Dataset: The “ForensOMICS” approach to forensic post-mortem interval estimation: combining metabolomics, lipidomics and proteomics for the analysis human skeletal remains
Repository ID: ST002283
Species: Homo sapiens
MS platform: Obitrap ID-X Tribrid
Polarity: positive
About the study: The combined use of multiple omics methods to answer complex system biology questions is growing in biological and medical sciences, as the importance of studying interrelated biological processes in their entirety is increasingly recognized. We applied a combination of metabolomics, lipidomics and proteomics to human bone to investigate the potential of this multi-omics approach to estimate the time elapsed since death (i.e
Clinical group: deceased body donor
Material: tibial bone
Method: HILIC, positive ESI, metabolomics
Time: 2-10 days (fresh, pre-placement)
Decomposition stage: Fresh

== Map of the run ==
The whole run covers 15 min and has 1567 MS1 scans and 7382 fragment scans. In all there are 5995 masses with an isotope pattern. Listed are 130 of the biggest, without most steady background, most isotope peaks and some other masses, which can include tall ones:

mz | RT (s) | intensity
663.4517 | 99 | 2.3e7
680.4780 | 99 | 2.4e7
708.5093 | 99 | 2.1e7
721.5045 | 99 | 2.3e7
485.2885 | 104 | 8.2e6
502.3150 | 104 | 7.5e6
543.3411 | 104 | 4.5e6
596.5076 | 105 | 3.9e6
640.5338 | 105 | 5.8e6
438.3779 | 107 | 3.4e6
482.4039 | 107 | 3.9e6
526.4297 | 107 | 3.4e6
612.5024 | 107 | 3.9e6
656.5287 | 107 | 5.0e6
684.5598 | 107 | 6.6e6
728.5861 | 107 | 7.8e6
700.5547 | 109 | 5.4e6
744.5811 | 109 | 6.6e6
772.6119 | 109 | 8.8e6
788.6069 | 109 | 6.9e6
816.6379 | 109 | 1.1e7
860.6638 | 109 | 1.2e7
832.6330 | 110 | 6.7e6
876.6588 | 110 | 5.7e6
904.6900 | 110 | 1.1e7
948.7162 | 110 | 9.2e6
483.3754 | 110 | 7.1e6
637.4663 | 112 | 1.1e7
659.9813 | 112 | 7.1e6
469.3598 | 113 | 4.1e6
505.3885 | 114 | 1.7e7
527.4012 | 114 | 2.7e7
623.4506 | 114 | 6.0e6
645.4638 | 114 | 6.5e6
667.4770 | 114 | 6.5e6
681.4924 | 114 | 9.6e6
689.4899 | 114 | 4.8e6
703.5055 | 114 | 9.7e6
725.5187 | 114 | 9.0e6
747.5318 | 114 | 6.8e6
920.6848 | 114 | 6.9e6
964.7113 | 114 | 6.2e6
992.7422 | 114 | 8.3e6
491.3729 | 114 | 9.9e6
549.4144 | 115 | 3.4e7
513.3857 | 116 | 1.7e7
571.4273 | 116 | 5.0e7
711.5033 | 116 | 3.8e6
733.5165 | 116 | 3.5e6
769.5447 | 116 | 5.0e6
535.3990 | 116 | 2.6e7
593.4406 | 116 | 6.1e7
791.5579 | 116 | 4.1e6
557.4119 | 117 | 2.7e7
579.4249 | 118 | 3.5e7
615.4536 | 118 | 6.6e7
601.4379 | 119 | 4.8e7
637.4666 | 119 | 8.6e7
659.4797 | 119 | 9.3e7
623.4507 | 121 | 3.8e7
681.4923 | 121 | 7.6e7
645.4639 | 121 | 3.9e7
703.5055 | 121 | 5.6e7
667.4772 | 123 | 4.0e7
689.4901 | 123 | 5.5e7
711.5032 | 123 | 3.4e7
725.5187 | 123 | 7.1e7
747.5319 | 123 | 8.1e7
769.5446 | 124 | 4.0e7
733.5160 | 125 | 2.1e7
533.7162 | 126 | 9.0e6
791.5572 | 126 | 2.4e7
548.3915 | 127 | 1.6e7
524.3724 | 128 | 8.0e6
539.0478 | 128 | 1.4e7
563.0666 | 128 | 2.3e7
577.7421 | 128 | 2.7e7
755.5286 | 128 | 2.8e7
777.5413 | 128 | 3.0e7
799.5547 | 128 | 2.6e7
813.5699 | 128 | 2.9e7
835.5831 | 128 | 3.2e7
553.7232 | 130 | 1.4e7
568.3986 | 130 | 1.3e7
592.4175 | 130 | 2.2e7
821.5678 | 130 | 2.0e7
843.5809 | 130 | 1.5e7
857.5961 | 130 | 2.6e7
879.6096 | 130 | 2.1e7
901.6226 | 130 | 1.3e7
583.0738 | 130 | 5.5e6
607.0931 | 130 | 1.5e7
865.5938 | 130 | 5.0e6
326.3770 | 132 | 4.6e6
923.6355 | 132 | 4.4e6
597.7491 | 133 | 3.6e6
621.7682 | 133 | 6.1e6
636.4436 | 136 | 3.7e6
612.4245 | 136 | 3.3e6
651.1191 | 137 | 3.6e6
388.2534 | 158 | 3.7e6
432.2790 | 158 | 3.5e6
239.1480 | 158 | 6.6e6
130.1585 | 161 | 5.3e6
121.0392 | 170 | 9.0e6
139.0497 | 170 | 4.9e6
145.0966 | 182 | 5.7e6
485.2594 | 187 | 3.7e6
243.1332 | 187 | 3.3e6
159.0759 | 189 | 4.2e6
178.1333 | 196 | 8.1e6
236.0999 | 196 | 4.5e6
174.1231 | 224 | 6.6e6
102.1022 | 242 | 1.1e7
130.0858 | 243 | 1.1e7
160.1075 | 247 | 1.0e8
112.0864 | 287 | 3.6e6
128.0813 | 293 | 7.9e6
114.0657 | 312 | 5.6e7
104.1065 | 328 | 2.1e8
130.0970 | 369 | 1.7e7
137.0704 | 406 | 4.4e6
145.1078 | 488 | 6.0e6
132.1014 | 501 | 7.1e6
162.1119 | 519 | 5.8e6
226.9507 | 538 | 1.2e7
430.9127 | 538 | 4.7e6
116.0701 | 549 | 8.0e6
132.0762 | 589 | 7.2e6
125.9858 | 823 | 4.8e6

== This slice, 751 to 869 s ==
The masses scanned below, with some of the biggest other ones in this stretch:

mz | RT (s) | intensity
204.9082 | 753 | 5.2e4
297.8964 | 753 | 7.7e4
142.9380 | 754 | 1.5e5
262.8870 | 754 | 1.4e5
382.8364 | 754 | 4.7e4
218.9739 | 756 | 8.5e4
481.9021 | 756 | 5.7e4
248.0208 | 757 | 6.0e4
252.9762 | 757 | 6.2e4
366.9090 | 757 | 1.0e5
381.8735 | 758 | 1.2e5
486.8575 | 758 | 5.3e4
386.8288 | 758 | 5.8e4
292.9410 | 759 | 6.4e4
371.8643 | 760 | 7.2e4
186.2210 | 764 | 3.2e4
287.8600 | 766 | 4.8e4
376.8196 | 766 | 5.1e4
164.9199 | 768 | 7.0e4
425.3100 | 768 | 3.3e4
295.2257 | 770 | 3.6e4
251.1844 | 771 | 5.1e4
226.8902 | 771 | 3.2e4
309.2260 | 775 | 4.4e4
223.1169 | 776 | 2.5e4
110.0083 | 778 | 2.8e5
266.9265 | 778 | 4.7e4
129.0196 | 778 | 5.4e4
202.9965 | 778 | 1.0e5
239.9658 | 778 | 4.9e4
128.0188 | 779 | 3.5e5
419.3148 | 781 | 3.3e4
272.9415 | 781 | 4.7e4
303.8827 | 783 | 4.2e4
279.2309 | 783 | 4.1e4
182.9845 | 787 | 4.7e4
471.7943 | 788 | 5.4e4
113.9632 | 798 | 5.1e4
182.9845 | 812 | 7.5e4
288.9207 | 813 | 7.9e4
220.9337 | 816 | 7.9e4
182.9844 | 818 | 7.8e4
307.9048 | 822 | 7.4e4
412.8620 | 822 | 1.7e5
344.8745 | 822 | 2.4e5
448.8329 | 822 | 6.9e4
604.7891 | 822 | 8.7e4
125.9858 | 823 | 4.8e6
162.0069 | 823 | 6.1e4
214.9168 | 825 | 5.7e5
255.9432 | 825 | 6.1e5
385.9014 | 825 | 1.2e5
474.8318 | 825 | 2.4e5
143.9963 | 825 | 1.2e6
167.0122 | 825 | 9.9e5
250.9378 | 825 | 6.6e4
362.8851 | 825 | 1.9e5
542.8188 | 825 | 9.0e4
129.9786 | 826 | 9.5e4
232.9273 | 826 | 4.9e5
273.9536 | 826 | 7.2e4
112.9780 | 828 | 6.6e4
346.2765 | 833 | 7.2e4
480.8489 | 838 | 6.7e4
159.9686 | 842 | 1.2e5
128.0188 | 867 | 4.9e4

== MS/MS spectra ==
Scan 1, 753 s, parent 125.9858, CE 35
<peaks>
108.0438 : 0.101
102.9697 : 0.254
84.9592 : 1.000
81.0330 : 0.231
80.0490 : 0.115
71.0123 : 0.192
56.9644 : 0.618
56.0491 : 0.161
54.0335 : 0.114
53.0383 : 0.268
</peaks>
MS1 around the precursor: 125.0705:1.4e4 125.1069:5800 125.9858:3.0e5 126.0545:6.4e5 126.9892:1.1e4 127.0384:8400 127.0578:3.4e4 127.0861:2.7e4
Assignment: Reads as calcium adduct ion (CaC3H4NO2+). (p = 0.65) The spectrum may be mixed.

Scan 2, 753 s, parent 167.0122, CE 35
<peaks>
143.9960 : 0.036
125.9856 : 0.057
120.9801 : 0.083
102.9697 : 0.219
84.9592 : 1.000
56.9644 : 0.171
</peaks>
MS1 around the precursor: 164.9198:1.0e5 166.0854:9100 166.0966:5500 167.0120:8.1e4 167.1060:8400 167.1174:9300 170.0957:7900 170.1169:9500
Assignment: Likely inorganic or metal-containing ion. (p = 0.80)

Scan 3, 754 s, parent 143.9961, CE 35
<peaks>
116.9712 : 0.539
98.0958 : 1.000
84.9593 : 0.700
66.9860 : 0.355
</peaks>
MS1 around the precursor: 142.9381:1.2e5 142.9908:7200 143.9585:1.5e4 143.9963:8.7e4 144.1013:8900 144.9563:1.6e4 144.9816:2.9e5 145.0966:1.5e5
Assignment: Likely inorganic or metal-containing ion. (p = 0.65)

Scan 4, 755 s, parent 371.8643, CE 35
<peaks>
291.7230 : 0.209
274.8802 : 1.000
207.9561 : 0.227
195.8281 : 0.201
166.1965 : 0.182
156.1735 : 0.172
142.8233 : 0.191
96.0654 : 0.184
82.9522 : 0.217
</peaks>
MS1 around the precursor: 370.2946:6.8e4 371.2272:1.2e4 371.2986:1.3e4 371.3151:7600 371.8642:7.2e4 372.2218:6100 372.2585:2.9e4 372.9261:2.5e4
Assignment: Likely inorganic or metal-containing ion. (p = 0.65)

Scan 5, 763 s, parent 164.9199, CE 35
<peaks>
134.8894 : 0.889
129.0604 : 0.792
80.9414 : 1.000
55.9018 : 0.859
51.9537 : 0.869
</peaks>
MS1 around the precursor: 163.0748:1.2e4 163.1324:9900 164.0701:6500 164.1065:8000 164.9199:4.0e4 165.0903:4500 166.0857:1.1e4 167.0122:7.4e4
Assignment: Likely inorganic or metal-containing ion. (p = 0.65)

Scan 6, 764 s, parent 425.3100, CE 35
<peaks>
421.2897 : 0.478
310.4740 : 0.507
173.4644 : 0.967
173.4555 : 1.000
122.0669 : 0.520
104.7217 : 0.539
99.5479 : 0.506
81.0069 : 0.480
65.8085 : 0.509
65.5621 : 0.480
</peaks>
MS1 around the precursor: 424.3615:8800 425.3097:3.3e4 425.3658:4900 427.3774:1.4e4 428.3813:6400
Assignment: Best ion formula, uncertain: C21H45O8+. A better scan would help confirm this. Some main peaks are unassigned, so the spectrum may be mixed.

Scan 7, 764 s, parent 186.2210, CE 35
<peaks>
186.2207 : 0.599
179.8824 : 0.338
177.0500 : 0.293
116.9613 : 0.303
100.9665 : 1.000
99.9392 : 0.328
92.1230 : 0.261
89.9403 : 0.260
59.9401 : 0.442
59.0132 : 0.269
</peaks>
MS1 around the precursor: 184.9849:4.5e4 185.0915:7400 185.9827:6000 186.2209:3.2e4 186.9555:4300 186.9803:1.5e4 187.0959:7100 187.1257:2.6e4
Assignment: Best ion formula, uncertain: C12H28N+. Some main peaks are unassigned, so the spectrum may be mixed.

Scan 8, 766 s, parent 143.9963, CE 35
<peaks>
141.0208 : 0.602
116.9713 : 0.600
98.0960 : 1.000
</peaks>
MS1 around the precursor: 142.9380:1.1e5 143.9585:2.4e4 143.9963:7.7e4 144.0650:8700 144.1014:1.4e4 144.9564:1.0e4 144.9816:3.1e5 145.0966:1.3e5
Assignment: Likely inorganic or metal-containing ion. A better scan would help confirm this. (p = 0.78)

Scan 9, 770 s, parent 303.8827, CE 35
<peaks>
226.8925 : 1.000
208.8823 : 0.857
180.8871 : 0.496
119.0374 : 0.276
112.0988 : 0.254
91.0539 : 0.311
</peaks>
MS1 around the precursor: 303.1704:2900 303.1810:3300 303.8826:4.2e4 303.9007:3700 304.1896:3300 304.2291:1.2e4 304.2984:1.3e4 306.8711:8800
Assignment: Likely inorganic or metal-containing ion. (p = 0.80)

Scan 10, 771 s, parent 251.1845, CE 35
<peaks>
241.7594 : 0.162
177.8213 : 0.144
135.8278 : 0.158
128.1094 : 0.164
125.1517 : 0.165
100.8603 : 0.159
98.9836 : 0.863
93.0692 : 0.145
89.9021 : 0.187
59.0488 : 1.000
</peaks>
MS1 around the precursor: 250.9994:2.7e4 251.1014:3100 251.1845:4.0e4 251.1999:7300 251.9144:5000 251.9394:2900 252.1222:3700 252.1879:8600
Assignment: Ion formula C12H27O5+; adduct and structure open. A better scan would help confirm this. Some main peaks are unassigned, so the spectrum may be mixed.

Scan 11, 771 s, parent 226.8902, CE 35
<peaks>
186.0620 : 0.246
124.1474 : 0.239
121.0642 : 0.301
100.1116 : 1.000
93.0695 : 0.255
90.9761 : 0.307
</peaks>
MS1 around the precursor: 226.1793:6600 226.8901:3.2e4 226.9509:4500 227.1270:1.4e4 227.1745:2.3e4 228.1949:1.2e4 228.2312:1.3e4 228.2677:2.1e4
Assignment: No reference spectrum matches. Formula: undetermined. The spectrum may be mixed.

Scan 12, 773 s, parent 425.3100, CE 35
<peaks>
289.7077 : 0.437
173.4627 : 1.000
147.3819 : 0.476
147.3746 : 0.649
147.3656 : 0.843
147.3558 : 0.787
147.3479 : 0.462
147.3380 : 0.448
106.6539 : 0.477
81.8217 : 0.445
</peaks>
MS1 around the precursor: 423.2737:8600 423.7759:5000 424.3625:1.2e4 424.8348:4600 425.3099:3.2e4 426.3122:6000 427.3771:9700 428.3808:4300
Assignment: Best ion formula, uncertain: C21H45O8+. A better scan would help confirm this. Some main peaks are unassigned, so the spectrum may be mixed.

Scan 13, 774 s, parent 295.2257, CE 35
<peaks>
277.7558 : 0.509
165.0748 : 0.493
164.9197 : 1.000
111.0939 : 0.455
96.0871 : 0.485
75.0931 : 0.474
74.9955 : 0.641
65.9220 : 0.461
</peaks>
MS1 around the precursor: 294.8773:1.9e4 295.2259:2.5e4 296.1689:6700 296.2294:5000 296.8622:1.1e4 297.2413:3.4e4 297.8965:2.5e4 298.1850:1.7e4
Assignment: Ion formula C18H31O3+; adduct and structure open. A better scan would help confirm this. Some main peaks are unassigned, so the spectrum may be mixed.

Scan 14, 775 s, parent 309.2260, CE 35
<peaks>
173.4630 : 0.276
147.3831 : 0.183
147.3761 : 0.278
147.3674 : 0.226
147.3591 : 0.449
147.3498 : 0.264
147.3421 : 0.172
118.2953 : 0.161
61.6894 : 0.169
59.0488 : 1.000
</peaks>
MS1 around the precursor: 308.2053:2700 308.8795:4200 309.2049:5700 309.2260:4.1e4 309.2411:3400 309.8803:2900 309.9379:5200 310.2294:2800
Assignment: Ion formula C15H33O6+; adduct and structure open. A better scan would help confirm this. Some main peaks are unassigned, so the spectrum may be mixed.

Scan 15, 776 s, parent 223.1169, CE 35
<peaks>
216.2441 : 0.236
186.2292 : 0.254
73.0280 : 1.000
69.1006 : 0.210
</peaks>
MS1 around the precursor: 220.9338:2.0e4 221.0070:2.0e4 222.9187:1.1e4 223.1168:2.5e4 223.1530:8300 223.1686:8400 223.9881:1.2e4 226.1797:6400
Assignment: Best ion formula, uncertain: C9H19O6+. (p = 0.83) The spectrum may be mixed.

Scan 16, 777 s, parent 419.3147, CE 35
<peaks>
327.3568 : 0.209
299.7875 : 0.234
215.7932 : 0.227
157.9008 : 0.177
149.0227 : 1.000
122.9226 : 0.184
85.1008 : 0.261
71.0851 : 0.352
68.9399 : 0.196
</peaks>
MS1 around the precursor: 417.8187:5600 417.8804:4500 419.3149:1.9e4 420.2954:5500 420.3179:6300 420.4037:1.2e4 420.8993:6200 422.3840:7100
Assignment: Assigned product ions: 149.0227 C8H5O3+, 71.0851 C5H11+. Likely formula C26H42O4 ([M+H]+, ion C26H43O4+). (p = 0.79) Class: Benzene and substituted derivatives.

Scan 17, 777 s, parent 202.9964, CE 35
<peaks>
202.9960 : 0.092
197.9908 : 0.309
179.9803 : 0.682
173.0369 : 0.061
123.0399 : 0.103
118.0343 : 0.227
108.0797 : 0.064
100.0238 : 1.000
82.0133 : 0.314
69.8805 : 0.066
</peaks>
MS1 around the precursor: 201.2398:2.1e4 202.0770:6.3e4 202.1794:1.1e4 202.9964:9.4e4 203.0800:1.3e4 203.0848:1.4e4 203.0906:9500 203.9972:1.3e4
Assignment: Reads as magnesium adduct ion (MgC4H7N2O4S+). (p = 0.50)

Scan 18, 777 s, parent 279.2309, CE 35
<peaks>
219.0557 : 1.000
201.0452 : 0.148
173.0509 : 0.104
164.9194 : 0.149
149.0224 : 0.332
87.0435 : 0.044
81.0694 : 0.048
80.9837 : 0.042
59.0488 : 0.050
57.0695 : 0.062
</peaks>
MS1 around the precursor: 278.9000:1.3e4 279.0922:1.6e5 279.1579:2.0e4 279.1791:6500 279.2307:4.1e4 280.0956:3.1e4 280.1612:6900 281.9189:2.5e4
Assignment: Ion formula C18H31O2+; adduct and structure open. This ion alone may not settle the call. The spectrum may be mixed.

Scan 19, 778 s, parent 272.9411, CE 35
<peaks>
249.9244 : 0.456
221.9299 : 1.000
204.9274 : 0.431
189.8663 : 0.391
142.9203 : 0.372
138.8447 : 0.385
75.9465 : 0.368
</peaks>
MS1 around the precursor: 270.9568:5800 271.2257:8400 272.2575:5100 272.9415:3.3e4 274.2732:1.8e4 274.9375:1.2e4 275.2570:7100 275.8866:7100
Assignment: Likely inorganic or metal-containing ion. (p = 0.65)

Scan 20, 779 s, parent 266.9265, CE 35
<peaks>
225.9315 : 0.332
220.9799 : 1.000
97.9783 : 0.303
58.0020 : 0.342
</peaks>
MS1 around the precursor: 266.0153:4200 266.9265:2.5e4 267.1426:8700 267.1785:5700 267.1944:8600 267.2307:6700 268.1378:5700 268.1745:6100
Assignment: Likely inorganic or metal-containing ion. (p = 0.65) The spectrum may be mixed.

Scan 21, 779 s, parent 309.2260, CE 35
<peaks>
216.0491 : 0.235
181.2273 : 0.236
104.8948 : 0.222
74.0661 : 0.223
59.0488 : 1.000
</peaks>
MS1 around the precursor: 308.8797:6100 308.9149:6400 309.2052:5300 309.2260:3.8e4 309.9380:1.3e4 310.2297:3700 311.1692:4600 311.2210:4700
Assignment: Tentatively PPG (5), CC(O)COC(C)COC(C)COC(C)COC(C)CO (C15H32O6, [M+H]+). (p = 0.51).
Structure candidates for C15H32O6 [M+H]+, most likely first: 0.51 PPG (5), CC(O)COC(C)COC(C)COC(C)COC(C)CO | 0.49 not listed

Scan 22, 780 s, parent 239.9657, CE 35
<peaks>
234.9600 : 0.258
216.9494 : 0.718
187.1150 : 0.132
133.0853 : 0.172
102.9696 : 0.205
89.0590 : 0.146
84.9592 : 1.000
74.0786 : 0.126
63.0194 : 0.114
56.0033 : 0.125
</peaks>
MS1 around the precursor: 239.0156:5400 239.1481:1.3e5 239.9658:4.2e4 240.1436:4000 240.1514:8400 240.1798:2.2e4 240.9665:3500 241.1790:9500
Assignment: Likely inorganic or metal-containing ion. (p = 0.80)

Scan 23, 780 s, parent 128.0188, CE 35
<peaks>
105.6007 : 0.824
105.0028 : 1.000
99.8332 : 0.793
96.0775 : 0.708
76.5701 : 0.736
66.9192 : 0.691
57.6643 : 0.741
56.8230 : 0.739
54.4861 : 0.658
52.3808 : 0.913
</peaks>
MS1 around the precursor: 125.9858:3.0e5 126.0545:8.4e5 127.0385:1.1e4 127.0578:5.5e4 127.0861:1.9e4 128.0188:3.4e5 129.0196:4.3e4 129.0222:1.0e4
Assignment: Reads as magnesium adduct ion (MgC3H6NO3+). A better scan would help confirm this. (p = 0.78)

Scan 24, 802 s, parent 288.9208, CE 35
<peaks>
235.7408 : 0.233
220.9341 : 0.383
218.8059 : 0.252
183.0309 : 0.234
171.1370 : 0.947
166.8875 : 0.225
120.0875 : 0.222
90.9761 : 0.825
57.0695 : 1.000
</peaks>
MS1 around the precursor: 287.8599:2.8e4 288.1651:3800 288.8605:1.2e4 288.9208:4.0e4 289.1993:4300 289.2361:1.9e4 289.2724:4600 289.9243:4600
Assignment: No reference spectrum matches. Formula: undetermined.

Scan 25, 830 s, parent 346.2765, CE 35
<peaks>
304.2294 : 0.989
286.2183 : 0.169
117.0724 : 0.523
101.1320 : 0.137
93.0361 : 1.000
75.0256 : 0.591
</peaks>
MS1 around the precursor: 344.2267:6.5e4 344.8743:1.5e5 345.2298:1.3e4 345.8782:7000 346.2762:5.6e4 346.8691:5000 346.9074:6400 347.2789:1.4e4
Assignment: Peaks explained: 304.2294 C16H34NO2S+, 93.0361 C3H9OS+, 75.0256 C3H7S+. Ion C19H40NO2S+; neutral C19H39NO2S, RDBE 1; structure open.

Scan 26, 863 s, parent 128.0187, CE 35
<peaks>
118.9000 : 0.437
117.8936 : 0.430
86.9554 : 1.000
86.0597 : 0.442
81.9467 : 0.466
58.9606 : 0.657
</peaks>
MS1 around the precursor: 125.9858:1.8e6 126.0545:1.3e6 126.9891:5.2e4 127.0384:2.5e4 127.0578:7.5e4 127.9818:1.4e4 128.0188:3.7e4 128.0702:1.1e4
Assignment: Likely inorganic or metal-containing ion. A better scan would help confirm this. (p = 0.78) The spectrum may be mixed.

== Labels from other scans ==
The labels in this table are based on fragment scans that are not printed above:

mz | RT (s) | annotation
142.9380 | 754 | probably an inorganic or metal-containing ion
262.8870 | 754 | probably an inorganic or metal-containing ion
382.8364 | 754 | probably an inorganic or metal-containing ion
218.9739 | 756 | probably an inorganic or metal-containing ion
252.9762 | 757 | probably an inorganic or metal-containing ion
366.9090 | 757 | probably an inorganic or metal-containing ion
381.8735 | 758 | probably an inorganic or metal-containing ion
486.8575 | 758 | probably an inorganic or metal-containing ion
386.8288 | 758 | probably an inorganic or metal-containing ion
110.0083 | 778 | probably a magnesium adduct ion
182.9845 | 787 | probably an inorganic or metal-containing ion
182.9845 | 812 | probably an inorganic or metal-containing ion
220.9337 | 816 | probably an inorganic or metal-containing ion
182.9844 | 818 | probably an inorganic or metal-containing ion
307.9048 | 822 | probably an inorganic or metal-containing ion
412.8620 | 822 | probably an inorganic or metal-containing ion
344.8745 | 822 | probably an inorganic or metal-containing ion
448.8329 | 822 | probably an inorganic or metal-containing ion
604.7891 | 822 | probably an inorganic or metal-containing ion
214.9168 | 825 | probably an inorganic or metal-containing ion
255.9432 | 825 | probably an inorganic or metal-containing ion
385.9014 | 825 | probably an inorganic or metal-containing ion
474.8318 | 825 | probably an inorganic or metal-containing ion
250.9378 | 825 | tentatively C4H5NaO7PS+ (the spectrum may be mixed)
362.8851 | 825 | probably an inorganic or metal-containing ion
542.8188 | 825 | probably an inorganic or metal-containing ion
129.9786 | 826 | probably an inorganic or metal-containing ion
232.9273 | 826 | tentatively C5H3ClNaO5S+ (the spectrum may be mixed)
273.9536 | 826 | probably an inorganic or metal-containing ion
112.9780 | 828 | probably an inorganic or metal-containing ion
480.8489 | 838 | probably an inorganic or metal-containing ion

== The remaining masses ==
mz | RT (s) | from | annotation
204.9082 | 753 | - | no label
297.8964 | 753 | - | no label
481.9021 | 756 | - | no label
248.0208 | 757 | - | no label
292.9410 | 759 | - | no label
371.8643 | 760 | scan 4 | probably an inorganic or metal-containing ion
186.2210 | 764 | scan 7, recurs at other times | tentatively C12H28N+ (the spectrum may be mixed) (perhaps background, or a peak's tail)
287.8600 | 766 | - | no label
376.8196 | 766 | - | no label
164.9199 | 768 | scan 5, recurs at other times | probably an inorganic or metal-containing ion (perhaps background, or a peak's tail)
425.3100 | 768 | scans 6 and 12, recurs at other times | tentatively C21H45O8+ (the spectrum may be mixed) (perhaps background, or a peak's tail)
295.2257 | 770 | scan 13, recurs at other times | probably C18H31O3+ (the spectrum may be mixed) (perhaps background, or a peak's tail)
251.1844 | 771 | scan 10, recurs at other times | probably C12H27O5+ (the spectrum may be mixed) (perhaps background, or a peak's tail)
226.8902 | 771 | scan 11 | no label
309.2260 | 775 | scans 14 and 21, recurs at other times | tentatively PPG (5), C15H32O6 [M+H]+, usually a lab contaminant (perhaps background, or a peak's tail)
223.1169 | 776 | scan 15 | tentatively C9H19O6+ (the spectrum may be mixed)
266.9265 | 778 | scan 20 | probably an inorganic or metal-containing ion
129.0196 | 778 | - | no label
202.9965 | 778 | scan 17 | probably a magnesium adduct ion
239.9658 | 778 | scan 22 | probably an inorganic or metal-containing ion
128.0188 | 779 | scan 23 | probably a magnesium adduct ion
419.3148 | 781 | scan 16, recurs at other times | probably C26H42O4 [M+H]+ (perhaps background, or a peak's tail)
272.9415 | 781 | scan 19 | probably an inorganic or metal-containing ion
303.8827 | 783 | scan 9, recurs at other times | probably an inorganic or metal-containing ion (perhaps background, or a peak's tail)
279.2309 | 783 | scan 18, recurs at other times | probably C18H31O2+ (the spectrum may be mixed) (perhaps background, or a peak's tail)
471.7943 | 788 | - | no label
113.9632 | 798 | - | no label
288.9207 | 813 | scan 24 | no label
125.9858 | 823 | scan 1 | probably a calcium adduct ion
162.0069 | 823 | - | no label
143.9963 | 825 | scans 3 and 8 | probably an inorganic or metal-containing ion
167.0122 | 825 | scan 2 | probably an inorganic or metal-containing ion
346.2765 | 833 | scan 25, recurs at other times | C19H40NO2S+ (perhaps background, or a peak's tail)
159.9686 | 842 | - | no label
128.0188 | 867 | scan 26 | probably an inorganic or metal-containing ion